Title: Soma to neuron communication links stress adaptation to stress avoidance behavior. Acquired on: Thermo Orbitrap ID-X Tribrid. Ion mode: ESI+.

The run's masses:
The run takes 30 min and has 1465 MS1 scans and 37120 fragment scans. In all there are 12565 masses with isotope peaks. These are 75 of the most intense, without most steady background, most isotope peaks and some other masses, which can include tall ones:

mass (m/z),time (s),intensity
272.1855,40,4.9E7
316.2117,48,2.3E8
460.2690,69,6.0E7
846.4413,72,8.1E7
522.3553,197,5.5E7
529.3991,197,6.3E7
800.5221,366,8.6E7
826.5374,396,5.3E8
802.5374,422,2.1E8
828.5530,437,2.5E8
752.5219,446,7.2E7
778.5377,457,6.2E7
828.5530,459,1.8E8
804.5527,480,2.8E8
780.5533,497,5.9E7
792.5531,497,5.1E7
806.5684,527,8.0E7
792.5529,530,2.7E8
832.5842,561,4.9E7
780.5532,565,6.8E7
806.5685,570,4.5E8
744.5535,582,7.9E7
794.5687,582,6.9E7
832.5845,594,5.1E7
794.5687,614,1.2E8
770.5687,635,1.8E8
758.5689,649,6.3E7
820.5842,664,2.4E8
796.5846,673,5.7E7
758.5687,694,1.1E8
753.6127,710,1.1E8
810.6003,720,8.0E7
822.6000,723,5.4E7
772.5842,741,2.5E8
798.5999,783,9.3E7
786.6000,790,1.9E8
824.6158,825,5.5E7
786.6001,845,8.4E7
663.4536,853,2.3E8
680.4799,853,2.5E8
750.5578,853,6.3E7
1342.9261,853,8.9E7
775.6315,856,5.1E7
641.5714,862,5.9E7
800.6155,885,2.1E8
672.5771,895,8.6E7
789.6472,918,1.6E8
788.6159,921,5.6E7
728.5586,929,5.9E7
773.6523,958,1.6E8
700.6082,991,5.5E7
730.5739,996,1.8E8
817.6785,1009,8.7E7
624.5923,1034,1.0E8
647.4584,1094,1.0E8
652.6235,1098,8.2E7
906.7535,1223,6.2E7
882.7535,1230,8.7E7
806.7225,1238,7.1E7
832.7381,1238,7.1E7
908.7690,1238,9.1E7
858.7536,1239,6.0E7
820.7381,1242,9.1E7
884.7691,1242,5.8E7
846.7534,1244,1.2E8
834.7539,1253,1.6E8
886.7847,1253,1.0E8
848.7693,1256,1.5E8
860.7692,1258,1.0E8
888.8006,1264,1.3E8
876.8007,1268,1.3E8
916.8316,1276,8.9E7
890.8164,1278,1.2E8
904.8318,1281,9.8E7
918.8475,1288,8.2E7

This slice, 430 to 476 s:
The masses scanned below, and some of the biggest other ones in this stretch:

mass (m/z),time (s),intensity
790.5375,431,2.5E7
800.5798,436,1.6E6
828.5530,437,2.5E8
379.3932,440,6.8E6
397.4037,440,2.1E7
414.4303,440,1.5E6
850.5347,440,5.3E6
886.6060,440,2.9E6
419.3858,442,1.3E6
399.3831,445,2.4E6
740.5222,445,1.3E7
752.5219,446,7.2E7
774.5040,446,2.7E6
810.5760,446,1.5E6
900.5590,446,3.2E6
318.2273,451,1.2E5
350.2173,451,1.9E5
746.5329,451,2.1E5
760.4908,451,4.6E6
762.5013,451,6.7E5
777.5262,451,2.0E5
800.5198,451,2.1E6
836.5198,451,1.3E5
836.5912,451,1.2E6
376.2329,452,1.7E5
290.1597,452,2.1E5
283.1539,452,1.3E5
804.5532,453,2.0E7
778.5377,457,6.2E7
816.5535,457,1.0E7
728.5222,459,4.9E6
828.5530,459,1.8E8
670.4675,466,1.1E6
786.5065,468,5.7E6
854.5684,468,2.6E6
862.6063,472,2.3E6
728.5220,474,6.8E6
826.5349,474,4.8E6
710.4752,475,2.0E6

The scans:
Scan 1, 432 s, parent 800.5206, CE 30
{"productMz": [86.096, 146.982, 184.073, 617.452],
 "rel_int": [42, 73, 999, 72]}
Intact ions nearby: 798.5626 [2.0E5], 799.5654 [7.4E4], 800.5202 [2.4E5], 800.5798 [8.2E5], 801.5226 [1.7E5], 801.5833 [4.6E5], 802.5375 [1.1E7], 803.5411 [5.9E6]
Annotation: Assigned ions: 617.452 C34H66O7P+, 184.073 C5H15NO4P+, 86.096 C5H12N+. Likely formula C46H74NO8P ([M+H]+, ion C46H75NO8P+).

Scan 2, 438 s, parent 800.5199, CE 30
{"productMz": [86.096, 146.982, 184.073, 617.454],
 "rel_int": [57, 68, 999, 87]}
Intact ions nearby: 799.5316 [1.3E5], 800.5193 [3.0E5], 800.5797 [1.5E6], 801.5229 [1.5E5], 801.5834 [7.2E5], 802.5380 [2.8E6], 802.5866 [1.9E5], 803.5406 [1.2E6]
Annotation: Fragments: 184.073 C5H15NO4P+, 86.096 C5H12N+. Likely formula C46H74NO8P ([M+H]+, ion C46H75NO8P+). Class: Glycerophospholipids.

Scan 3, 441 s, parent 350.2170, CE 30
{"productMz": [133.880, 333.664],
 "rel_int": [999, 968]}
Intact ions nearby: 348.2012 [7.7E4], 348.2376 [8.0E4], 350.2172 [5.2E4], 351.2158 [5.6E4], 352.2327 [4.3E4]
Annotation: Best ion formula, uncertain: C16H32NO7+. Another ion of the same compound would help confirm this. Some main peaks are unassigned, so the spectrum may be mixed.

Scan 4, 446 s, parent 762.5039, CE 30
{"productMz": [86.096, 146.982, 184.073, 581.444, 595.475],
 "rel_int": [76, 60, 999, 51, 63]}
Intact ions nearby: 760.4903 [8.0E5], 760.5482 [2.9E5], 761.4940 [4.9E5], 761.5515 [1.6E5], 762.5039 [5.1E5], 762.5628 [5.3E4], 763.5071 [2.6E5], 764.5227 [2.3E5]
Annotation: The ion is C41H74NNaO8P+. Class: Glycerophospholipids. Another ion of the same compound would help confirm this.

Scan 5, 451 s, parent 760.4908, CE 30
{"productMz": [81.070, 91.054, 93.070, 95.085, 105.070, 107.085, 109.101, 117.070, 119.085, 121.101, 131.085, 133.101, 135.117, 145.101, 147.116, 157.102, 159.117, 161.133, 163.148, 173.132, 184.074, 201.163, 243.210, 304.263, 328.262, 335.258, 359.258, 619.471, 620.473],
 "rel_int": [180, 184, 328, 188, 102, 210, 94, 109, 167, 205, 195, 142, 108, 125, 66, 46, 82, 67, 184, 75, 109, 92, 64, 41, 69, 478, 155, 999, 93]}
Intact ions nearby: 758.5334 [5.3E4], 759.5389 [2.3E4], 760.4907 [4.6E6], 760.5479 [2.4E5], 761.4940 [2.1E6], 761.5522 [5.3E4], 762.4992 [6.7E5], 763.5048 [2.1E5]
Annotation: Fragment formulas: 619.471 C41H63O4+, 335.258 C21H35O3+, 107.085 C8H11+, 93.070 C7H9+. The ion is C43H71NO8P+.

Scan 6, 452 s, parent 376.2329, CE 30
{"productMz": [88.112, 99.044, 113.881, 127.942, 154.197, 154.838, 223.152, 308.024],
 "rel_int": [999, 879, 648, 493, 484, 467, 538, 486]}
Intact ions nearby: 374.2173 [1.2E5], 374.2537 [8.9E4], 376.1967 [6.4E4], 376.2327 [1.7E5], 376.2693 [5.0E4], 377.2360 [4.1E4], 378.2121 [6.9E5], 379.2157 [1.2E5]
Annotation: Best ion formula, uncertain: C18H34NO7+. A better scan would help confirm this. Some main peaks are unassigned, so the spectrum may be mixed.

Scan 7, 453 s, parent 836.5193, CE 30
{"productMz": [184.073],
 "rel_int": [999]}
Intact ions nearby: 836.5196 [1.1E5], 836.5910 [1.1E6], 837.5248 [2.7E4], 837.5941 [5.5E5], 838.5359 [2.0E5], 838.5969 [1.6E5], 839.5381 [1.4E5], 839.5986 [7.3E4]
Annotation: The ion is C47H76NNaO8P+. Another ion of the same compound would help confirm this.

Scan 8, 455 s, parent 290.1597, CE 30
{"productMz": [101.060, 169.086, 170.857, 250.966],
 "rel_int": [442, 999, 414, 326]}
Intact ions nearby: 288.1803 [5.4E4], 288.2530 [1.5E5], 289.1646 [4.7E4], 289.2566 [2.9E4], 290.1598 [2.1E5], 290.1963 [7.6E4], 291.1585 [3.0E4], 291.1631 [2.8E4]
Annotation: Assigned ions: 169.086 C9H13O3+, 101.060 C5H9O2+. The ion is C13H24NO6+.

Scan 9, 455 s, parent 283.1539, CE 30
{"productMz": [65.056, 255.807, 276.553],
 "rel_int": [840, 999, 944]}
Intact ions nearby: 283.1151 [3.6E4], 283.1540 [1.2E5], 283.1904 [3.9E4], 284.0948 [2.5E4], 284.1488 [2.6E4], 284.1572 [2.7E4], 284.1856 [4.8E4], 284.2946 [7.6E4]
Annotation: Best ion formula, uncertain: C15H23O5+. Another ion of the same compound would help confirm this. Some main peaks are unassigned, so the spectrum may be mixed.

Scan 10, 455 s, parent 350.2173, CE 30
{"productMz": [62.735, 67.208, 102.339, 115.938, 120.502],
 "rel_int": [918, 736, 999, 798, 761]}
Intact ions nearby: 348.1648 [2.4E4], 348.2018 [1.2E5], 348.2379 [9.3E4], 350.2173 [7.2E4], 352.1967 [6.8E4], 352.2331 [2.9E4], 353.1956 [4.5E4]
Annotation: Best ion formula, uncertain: C16H32NO7+. Another ion of the same compound would help confirm this. Some main peaks are unassigned, so the spectrum may be mixed.

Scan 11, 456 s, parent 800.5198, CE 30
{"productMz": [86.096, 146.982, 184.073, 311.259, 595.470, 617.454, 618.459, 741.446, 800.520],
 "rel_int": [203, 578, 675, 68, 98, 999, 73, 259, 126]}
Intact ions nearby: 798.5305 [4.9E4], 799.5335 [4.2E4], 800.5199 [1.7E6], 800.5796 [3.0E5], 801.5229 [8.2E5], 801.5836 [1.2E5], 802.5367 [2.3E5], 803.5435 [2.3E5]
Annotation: Assigned ions: 741.446 C41H67NaO8P+, 146.982 C2H5NaO4P+, 86.096 C5H12N+. Likely formula C44H76NO8P ([M+Na]+, ion C44H76NNaO8P+).

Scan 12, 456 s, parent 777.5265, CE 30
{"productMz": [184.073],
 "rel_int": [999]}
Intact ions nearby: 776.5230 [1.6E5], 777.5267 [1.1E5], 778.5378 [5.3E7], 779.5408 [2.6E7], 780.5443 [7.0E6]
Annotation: Best ion formula, uncertain: C44H75NO8P+. Class: Glycerophospholipids. The selected precursor is its M+1 isotope peak.

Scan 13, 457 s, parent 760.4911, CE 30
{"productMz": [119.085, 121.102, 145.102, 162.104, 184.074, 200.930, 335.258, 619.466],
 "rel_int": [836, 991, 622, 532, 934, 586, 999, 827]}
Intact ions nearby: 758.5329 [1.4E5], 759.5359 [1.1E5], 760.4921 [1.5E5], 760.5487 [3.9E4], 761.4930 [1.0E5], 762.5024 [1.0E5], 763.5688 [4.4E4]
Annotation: Assigned ions: 335.258 C21H35O3+, 121.102 C9H13+. The ion is C43H71NO8P+.

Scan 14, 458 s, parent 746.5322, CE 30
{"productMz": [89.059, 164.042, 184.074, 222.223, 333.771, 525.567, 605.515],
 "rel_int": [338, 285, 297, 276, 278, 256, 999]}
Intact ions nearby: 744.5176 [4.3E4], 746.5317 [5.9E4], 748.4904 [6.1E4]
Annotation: Best ion formula, uncertain: C40H77NO9P+.

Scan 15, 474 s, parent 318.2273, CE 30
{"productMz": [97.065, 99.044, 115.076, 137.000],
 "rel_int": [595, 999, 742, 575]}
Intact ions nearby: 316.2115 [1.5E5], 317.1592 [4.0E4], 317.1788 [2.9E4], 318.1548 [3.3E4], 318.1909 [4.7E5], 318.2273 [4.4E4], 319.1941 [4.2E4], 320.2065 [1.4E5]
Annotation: Assigned product ions: 115.076 C6H11O2+, 99.044 C5H7O2+, 97.065 C6H9O+. Best ion formula, uncertain: C16H32NO5+. The spectrum may be mixed.

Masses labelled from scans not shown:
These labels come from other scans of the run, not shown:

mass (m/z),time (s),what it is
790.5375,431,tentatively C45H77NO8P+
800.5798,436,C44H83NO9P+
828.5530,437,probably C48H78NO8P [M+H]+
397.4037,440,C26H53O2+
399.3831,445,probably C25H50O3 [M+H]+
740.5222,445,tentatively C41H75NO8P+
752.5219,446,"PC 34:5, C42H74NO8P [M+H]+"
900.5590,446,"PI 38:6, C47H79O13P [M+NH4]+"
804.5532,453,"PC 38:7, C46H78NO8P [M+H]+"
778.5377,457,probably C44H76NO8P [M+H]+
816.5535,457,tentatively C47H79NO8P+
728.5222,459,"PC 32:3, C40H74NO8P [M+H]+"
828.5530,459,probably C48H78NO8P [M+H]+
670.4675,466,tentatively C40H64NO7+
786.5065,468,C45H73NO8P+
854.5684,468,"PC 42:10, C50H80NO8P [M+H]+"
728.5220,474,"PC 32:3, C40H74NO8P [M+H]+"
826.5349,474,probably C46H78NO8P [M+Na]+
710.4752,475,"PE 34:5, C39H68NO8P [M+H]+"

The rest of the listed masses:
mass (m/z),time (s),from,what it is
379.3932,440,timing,probably [M+H-H2O]+ of the molecule that gives 397.4037 (C26H52O2)
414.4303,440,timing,probably [M+NH4]+ of the molecule that gives 397.4037 (C26H52O2)
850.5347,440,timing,probably [M+Na]+ of the molecule that gives 828.5530 (C48H78NO8P)
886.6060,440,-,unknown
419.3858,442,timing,probably [M+Na]+ of the molecule that gives 397.4037 (C26H52O2)
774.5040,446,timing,probably [M+Na]+ of the molecule that gives 752.5219 (PC 34:5)
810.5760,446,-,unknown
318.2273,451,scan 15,tentatively C16H32NO5+ (the spectrum may be mixed)
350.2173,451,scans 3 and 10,tentatively C16H32NO7+ (the spectrum may be mixed)
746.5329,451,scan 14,tentatively C40H77NO9P+
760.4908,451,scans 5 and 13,C43H71NO8P+
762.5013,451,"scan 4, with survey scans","probably an isotope peak of 760.4908, and not the ion that its scan alone suggests"
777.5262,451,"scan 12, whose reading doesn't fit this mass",unknown
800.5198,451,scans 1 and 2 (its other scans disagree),probably C46H74NO8P [M+H]+
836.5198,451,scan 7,probably C47H76NNaO8P+
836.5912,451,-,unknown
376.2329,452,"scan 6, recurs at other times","tentatively C18H34NO7+ (the spectrum may be mixed) (perhaps background, or a peak's tail)"
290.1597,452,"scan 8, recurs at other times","C13H24NO6+ (perhaps background, or a peak's tail)"
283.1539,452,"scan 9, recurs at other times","tentatively C15H23O5+ (the spectrum may be mixed) (perhaps background, or a peak's tail)"
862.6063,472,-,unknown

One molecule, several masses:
- At 437 s, 2 masses probably come from one molecule, C48H78NO8P: 828.5530 [M+H]+ and 850.5347 [M+Na]+.
- At 440 s, 4 masses probably come from one molecule, C26H52O2: 397.4037 [M+H]+, 419.3858 [M+Na]+, 414.4303 [M+NH4]+ and 379.3932 [M+H-H2O]+.
- At 446 s, 2 masses probably come from one molecule, PC 34:5 (C42H74NO8P): 752.5219 [M+H]+ and 774.5040 [M+Na]+.